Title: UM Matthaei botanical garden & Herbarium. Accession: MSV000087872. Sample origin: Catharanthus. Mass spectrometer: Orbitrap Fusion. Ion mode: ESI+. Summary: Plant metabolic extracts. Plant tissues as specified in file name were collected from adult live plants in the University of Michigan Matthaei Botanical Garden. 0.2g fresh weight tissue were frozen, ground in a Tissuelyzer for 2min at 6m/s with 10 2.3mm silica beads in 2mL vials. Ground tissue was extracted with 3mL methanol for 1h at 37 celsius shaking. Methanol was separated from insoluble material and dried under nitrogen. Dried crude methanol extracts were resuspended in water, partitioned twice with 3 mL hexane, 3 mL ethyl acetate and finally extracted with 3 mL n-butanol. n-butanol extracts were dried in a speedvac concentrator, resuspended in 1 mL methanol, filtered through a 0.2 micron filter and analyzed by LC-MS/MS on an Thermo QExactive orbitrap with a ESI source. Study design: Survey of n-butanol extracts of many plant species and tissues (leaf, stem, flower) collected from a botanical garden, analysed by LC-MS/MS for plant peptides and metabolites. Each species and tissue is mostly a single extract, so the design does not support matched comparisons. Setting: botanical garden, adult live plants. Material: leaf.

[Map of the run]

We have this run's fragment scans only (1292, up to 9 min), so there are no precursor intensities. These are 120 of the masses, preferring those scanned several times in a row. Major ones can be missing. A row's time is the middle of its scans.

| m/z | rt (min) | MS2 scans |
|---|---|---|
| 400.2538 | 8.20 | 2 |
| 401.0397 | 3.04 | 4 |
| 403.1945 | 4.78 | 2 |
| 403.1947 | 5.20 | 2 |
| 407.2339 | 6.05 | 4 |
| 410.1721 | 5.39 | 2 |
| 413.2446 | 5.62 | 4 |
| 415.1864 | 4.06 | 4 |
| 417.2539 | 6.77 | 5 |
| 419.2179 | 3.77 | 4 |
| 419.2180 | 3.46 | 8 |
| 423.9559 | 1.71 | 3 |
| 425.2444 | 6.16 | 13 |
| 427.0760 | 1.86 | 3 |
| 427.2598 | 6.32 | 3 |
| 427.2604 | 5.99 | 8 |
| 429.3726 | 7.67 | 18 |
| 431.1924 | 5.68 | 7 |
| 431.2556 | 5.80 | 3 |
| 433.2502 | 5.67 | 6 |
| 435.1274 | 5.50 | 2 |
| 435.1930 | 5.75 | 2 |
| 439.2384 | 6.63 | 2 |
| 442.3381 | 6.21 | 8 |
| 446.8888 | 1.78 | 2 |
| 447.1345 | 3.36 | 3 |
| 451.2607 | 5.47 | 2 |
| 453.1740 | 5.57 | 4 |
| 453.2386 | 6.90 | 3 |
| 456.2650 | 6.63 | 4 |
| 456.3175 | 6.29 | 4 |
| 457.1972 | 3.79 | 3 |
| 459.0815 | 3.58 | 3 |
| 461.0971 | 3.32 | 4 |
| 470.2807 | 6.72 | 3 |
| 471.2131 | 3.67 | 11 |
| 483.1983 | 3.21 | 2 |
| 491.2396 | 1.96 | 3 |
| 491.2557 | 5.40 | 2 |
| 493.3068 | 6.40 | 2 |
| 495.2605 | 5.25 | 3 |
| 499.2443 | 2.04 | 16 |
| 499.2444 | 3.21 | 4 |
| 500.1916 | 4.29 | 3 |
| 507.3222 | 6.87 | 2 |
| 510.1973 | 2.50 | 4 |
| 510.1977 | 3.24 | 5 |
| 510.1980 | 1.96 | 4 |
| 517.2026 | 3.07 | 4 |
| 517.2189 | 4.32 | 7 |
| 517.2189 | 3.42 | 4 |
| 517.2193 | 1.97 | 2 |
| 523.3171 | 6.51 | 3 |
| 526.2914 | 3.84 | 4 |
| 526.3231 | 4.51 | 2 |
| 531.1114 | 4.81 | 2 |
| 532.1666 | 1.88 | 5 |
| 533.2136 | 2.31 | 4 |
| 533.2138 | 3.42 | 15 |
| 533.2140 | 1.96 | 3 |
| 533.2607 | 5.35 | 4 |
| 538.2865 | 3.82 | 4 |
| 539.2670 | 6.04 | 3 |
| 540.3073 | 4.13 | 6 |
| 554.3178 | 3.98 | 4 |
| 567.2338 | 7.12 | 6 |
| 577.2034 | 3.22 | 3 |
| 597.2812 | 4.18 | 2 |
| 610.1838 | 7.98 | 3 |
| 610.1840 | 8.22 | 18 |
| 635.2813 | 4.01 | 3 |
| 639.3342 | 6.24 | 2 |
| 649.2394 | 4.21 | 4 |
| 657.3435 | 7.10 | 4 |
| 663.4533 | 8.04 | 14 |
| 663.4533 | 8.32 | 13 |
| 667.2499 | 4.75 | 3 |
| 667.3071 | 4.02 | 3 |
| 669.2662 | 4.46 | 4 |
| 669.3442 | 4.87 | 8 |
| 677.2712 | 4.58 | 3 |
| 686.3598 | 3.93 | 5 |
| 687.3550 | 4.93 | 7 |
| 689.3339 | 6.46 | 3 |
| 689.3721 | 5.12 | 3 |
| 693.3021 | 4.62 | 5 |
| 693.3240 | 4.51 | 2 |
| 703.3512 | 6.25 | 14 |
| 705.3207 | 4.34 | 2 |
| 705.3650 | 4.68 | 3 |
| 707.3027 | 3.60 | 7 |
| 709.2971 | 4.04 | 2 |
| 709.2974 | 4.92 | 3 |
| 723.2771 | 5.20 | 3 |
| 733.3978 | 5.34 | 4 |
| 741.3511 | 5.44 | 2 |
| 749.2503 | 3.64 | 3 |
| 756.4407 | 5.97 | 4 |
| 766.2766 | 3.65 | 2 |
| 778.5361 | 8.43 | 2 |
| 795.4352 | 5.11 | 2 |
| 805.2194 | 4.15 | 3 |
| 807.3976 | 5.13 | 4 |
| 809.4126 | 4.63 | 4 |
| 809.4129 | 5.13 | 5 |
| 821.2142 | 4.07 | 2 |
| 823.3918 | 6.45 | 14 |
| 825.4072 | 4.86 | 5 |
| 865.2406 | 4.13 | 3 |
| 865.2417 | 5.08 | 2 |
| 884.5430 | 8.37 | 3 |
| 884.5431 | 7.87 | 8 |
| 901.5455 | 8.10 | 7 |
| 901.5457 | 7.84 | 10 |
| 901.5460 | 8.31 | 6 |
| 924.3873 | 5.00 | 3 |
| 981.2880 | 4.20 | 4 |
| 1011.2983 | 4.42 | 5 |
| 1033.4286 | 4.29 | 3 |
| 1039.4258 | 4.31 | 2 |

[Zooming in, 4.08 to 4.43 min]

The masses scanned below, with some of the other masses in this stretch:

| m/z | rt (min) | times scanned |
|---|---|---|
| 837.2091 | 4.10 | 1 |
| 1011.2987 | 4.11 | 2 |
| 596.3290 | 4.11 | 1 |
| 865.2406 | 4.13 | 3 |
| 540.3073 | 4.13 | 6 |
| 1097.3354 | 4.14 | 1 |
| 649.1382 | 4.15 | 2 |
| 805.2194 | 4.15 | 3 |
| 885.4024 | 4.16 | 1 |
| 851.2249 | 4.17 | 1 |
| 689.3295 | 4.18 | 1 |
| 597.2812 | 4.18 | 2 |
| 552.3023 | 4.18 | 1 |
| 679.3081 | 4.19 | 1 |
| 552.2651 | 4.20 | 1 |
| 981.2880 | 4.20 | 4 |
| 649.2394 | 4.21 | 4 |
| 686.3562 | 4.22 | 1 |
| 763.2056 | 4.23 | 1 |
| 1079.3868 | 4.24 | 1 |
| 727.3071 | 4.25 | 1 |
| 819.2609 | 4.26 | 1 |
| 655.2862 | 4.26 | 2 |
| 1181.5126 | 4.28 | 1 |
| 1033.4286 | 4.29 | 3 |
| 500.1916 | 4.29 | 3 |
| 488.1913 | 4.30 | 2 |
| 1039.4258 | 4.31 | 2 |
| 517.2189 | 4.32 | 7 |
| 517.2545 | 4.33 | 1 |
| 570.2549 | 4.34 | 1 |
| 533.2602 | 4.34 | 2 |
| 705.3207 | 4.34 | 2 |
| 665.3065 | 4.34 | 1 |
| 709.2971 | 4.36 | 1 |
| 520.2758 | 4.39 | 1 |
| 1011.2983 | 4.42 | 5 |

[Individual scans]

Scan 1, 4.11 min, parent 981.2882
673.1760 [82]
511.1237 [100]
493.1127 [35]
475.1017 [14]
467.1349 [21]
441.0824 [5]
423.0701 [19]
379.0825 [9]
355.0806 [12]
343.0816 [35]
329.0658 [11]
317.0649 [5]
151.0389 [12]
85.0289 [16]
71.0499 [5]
Ion formula probably C42H54NaO25+. This ion alone may not settle the call. Estimated probability 0.55.
Annotated peaks:
467.1349: C25H23O9+
441.0824: C22H17O10+
379.0825: C21H15O7+
343.0816: C18H15O7+
329.0658: C17H13O7+
151.0389: C8H7O3+
85.0289: C4H5O2+
71.0499: C4H7O+

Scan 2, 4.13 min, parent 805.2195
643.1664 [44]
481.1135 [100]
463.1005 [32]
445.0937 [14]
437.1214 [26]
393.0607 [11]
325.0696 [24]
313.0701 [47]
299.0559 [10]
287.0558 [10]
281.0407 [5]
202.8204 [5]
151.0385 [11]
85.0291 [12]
C37H41O20+; most likely C37H40O20 as [M+H]+. No structure assigned. Estimated probability 0.77.
Annotated peaks:
643.1664: C31H31O15+
481.1135: C25H21O10+
463.1005: C25H19O9+
445.0937: C25H17O8+
437.1214: C24H21O8+
393.0607: C21H13O8+
325.0696: C18H13O6+
313.0701: C17H13O6+
299.0559: C16H11O6+
287.0558: C15H11O6+
151.0385: C8H7O3+
85.0291: C4H5O2+

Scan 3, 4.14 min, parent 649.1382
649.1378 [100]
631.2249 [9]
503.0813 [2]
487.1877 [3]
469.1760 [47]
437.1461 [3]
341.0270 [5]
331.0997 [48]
Ion formula probably C27H30NaO17+. This scan alone may not settle the call.

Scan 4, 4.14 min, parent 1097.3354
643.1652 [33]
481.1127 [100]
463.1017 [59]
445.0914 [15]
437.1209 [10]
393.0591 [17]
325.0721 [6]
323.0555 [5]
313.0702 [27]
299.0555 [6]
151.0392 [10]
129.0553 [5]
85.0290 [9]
By mass alone: 129.0553 C6H9O3+, 85.0290 C4H5O2+.

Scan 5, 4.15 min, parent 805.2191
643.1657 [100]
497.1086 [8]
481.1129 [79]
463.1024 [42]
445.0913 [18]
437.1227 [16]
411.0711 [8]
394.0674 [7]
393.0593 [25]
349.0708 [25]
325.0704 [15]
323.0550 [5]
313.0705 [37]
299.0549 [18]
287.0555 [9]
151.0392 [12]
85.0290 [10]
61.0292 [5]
C37H41O20+; most likely C37H40O20 as [M+H]+. No structure assigned. Estimated probability 0.78.
Annotated peaks:
643.1657: C31H31O15+
497.1086: C25H21O11+
481.1129: C25H21O10+
463.1024: C25H19O9+
445.0913: C25H17O8+
437.1227: C24H21O8+
411.0711: C21H15O9+
393.0593: C21H13O8+
349.0708: C20H13O6+
325.0704: C18H13O6+
323.0550: C18H11O6+
313.0705: C17H13O6+
299.0549: C16H11O6+
287.0555: C15H11O6+
151.0392: C8H7O3+
85.0290: C4H5O2+
61.0292: C2H5O2+

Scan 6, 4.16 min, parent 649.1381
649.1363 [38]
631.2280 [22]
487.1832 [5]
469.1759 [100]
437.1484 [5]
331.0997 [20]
Composition C27H30NaO17+; not identified further. This scan alone may not settle the call. Much of the strong signal is not assigned to this ion.

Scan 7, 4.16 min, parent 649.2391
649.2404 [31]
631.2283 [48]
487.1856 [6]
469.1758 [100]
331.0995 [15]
Ion formula probably C34H37N2O11+. This ion alone may not settle the call. Estimated probability 0.56.
Annotated peaks:
649.2404: precursor
631.2283: C34H35N2O10+ loss of H2O
487.1856: C28H27N2O6+
469.1758: C28H25N2O5+
331.0995: C9H19N2O11+

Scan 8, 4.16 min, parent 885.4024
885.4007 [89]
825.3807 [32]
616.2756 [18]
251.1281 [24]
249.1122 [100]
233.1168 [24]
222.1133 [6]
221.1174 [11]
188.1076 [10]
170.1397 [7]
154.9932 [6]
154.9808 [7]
Neutral losses: C2H4O2 to 825.3807. By mass alone: 170.1397 C7H16N5+.

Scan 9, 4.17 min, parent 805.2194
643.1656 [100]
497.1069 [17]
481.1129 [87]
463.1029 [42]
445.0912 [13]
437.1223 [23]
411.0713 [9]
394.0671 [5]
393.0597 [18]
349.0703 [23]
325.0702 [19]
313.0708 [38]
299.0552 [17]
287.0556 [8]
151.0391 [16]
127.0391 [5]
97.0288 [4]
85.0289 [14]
C37H41O20+; most likely C37H40O20 as [M+H]+. No structure assigned. Estimated probability 0.78.
Annotated peaks:
643.1656: C31H31O15+
497.1069: C25H21O11+
481.1129: C25H21O10+
463.1029: C25H19O9+
445.0912: C25H17O8+
437.1223: C24H21O8+
411.0713: C21H15O9+
393.0597: C21H13O8+
349.0703: C20H13O6+
325.0702: C18H13O6+
313.0708: C17H13O6+
299.0552: C16H11O6+
287.0556: C15H11O6+
151.0391: C8H7O3+
127.0391: C6H7O3+
97.0288: C5H5O2+
85.0289: C4H5O2+

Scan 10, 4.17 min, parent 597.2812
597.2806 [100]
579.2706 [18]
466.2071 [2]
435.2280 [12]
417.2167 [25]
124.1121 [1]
C32H41N2O9+; most likely C32H40N2O9 as [M+H]+. No structure assigned. Estimated probability 0.75.
Annotated peaks:
597.2806: precursor
579.2706: C32H39N2O8+ loss of H2O
466.2071: C23H32NO9+
435.2280: C26H31N2O4+
417.2167: C26H29N2O3+
124.1121: C8H14N+

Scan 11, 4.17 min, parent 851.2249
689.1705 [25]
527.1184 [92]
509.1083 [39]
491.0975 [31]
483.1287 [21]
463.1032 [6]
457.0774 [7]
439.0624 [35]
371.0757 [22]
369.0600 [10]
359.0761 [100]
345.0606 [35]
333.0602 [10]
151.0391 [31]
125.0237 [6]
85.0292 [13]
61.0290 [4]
[M+Na]+ of C36H44O22; a weak lead is CC(=O)OCC1=CC(O)C2C(C(=O)OC3C(OC4OC=C5C(=O)OC6C=C(COC(C)=O)C4C56)OC(CO)C(O)C3O)=COC(OC3OC(CO)C(O)C(O)C3O)C12 or something close to it. Estimated probability 0.52. Class: Organooxygen compounds. This scan alone may not settle the call.
Annotated peaks:
689.1705: C30H34NaO17+
491.0975: C24H20NaO10+
463.1032: C25H19O9+
457.0774: C22H17O11+
359.0761: C18H15O8+
345.0606: C17H13O8+
333.0602: C16H13O8+
151.0391: C8H7O3+
125.0237: C6H5O3+
85.0292: C4H5O2+
61.0290: C2H5O2+
Ranked candidates for C36H44O22 [M+Na]+:
CC(=O)OCC1=CC(O)C2C(C(=O)OC3C(OC4OC=C5C(=O)OC6C=C(COC(C)=O)C4C56)OC(CO)C(O)C3O)=COC(OC3OC(CO)C(O)C(O)C3O)C12, p=32%
CC(=O)OCC1=CC(O)C2C(C(=O)OCC3OC(OC4OC=C5C(=O)OC6C=C(COC(C)=O)C4C56)C(O)C(O)C3O)=COC(OC3OC(CO)C(O)C(O)C3O)C12, p=16%
CC(=O)OCC1=CC(O)C2C(C(=O)OC3C(O)C(CO)OC(OC4OC=C5C(=O)OC6C=C(COC(C)=O)C4C56)C3O)=COC(OC3OC(CO)C(O)C(O)C3O)C12 (in silico), p=3%
none of these, p=49%

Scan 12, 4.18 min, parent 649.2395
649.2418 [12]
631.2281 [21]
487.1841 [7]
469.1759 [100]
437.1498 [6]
Tentative formulas, best first: C34H37N2O11+ 0.42. Neutral losses: H2O to 631.2281, C6H12O6 to 469.1759.

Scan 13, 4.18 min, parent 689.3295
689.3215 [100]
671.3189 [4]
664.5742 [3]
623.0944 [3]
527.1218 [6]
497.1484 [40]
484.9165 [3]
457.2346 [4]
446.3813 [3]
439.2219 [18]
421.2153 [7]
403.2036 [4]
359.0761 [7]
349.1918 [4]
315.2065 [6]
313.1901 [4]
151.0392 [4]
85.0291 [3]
By mass alone: 85.0291 C4H5O2+.

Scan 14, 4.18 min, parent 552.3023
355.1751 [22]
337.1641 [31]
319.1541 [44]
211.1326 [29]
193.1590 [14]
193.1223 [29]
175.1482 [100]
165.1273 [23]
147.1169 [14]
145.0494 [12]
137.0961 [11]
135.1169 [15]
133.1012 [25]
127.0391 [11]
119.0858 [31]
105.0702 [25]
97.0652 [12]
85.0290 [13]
C25H46NO12+; most likely C25H42O12 as [M+NH4]+. No structure assigned. Estimated probability 0.99.
Annotated peaks:
211.1326: C12H19O3+
193.1590: C13H21O+
193.1223: C12H17O2+
175.1482: C13H19+
165.1273: C11H17O+
147.1169: C11H15+
145.0494: C6H9O4+
137.0961: C9H13O+
135.1169: C10H15+
133.1012: C10H13+
127.0391: C6H7O3+
119.0858: C9H11+
105.0702: C8H9+
97.0652: C6H9O+
85.0290: C4H5O2+
Ranked candidates for C25H42O12 [M+NH4]+:
3-hydroxy-beta-ionol 3-[glucosyl-(1->6)-glucoside], CC1=C(C=CC(C)O)C(C)(C)CC(OC2OC(COC3OC(CO)C(O)C(O)C3O)C(O)C(O)C2O)C1, p=7%
CC1=C(C=CC(C)OC2OC(CO)C(O)C(O)C2O)C(C)(C)CC(OC2OC(CO)C(O)C(O)C2O)C1, p=5%
none of these, p=88%

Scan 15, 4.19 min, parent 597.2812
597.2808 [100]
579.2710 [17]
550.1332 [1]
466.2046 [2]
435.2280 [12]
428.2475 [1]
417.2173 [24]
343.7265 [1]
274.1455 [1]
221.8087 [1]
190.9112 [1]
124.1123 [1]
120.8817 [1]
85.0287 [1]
C32H41N2O9+; most likely C32H40N2O9 as [M+H]+. No structure assigned. Estimated probability 0.74.
Annotated peaks:
597.2808: precursor
579.2710: C32H39N2O8+ loss of H2O
435.2280: C26H31N2O4+
417.2173: C26H29N2O3+
274.1455: C16H20NO3+
124.1123: C8H14N+
85.0287: C4H5O2+

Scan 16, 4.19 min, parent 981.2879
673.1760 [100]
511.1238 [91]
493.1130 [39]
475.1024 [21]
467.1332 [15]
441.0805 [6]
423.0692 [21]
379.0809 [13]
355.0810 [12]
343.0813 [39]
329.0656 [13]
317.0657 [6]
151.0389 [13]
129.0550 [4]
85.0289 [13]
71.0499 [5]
By mass alone: 85.0289 C4H5O2+, 71.0499 C4H7O+.

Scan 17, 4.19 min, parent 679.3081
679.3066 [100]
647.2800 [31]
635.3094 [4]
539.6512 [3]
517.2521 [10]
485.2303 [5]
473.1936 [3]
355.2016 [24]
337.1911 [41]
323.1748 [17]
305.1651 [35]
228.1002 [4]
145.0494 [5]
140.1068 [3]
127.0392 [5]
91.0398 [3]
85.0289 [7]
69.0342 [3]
Tentative formulas, best first: C33H47N2O13+ 0.12. Neutral losses: CH4O to 647.2800, C12H20O10 to 355.2016. By mass alone: 127.0392 C6H7O3+, 91.0398 C3H7O3+, 85.0289 C4H5O2+, 69.0342 C4H5O+.

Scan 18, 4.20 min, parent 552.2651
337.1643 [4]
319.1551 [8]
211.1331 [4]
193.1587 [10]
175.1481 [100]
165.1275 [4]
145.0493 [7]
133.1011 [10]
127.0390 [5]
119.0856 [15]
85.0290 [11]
C24H42NO13+; most likely C24H38O13 as [M+NH4]+. No structure assigned. Estimated probability 0.85.
Annotated peaks:
211.1331: C12H19O3+
193.1587: C13H21O+
175.1481: C13H19+
165.1275: C11H17O+
145.0493: C6H9O4+
133.1011: C10H13+
127.0390: C6H7O3+
119.0856: C9H11+
85.0290: C4H5O2+

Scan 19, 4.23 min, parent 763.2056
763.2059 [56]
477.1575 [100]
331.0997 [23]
Clitorin, CC1OC(OCC2OC(Oc3c(-c4ccc(O)cc4)oc4cc(O)cc(O)c4c3=O)C(OC3OC(C)C(O)C(O)C3O)C(O)C2O)C(O)C(O)C1O or a close isomer (C33H40O19, [M+Na]+). Estimated probability 0.97. Class: Flavonoids.
Annotated peaks:
763.2059: precursor
477.1575: C18H30NaO13+
331.0997: C12H20NaO9+
Ranked candidates for C33H40O19 [M+Na]+:
Clitorin, CC1OC(OCC2OC(Oc3c(-c4ccc(O)cc4)oc4cc(O)cc(O)c4c3=O)C(OC3OC(C)C(O)C(O)C3O)C(O)C2O)C(O)C(O)C1O, p=22%
CC1OC(OCC2OC(Oc3c(-c4ccc(O)cc4)oc4cc(O)cc(O)c4c3=O)C(O)C(OC3OC(C)C(O)C(O)C3O)C2O)C(O)C(O)C1O, p=9%
none of these, p=69%

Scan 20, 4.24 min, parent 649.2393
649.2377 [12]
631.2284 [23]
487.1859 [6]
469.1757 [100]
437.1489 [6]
Tentative formulas, best first: C34H37N2O11+ 0.40. Neutral losses: H2O to 631.2284, C6H12O6 to 469.1757.

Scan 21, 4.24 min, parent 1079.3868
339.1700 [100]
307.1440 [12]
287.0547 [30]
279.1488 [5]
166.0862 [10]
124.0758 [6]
Ion formula probably C58H56N8NaO12+. This ion alone may not settle the call. Estimated probability 0.54.
Annotated peaks:
166.0862: C9H12NO2+
124.0758: C7H10NO+

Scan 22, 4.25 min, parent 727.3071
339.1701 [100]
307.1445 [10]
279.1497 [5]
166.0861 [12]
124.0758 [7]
Tentative formulas, best first: C37H47N2O13+ 0.10. By mass alone: 124.0758 C7H10NO+.

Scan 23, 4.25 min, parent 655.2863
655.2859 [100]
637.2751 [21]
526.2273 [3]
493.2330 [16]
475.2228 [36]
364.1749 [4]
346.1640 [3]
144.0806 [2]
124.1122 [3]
Tentative formulas, best first: C34H43N2O11+ 0.39. Neutral losses: H2O to 637.2751, C6H10O5 to 493.2330, C6H12O6 to 475.2228. By mass alone: 144.0806 C10H10N+, 124.1122 C8H14N+.

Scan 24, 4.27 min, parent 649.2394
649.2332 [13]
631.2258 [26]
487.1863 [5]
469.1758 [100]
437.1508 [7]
Tentative formulas, best first: C26H41N4O13S+ 0.09; C32H38N2NaO11+ 0.08. Neutral losses: C6H12O6 to 469.1758.

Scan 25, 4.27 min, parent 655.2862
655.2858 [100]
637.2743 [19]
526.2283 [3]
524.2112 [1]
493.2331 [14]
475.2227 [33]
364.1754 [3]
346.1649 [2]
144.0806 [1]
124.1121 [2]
Ion formula probably C34H43N2O11+. This ion alone may not settle the call. Estimated probability 0.56.
Annotated peaks:
655.2858: precursor
637.2743: C34H41N2O10+ loss of H2O
526.2283: C25H36NO11+
524.2112: C25H34NO11+
493.2331: C28H33N2O6+
475.2227: C28H31N2O5+
364.1754: C19H26NO6+
346.1649: C19H24NO5+
144.0806: C10H10N+
124.1121: C8H14N+

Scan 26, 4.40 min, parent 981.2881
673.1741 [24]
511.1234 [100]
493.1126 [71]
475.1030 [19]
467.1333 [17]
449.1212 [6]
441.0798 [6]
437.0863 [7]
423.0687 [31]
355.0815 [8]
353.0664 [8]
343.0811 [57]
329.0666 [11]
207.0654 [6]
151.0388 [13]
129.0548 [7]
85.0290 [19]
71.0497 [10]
By mass alone: 129.0548 C6H9O3+, 85.0290 C4H5O2+, 71.0497 C4H7O+.

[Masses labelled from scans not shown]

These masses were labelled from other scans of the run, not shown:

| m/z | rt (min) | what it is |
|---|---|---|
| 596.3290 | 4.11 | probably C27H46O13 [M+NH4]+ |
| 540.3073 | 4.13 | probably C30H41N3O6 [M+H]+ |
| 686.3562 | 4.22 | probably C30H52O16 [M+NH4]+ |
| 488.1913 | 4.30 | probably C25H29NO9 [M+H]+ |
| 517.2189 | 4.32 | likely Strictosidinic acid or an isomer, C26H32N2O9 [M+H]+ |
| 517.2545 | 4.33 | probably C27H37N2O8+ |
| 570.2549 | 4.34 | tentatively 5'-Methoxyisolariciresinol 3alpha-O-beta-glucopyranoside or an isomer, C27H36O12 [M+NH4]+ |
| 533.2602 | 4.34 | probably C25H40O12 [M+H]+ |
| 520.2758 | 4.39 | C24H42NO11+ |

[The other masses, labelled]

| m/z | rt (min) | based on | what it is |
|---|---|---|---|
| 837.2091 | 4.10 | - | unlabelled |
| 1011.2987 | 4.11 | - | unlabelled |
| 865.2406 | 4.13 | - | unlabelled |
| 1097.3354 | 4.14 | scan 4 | unlabelled |
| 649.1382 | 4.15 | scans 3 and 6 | tentatively C27H30NaO17+ |
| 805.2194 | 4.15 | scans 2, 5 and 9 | probably C37H40O20 [M+H]+ |
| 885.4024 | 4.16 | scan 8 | unlabelled |
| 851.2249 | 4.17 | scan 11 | tentatively CC(=O)OCC1=CC(O)C2C(C(=O)OC3C(OC4OC=C5C(=O)OC6C=C(COC(C)=O)C4C56)OC(CO)C(O)C3O)=COC(OC3OC(CO)C(O)C(O)C3O)C12 or an isomer, C36H44O22 [M+Na]+ |
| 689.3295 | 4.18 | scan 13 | unlabelled |
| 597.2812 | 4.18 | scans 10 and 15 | probably C32H40N2O9 [M+H]+ |
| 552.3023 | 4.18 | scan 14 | probably C25H42O12 [M+NH4]+ |
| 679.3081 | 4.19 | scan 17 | unlabelled |
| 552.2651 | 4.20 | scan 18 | probably C24H38O13 [M+NH4]+ |
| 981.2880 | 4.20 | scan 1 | tentatively C42H54NaO25+ |
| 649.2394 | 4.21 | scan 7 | tentatively C34H37N2O11+ |
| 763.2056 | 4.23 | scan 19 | Clitorin or an isomer, C33H40O19 [M+Na]+ |
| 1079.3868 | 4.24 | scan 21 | tentatively C58H56N8NaO12+ |
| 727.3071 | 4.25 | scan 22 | unlabelled |
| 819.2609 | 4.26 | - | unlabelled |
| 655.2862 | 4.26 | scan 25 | tentatively C34H43N2O11+ |
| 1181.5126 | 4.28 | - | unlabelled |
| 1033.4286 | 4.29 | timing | probably [2M+H]+ of the molecule that gives 517.2189 (likely Strictosidinic acid or an isomer) |
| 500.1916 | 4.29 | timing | probably [M+H-NH3]+ of the molecule that gives 517.2189 (likely Strictosidinic acid or an isomer) |
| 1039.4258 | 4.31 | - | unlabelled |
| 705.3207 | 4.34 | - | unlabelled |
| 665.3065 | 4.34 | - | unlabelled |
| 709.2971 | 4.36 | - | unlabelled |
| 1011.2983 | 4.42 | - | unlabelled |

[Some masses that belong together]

- At 4.32 min, 3 masses probably come from one molecule, likely Strictosidinic acid or an isomer (C26H32N2O9): 517.2189 [M+H]+, 1033.4286 [2M+H]+ and 500.1916 [M+H-NH3]+.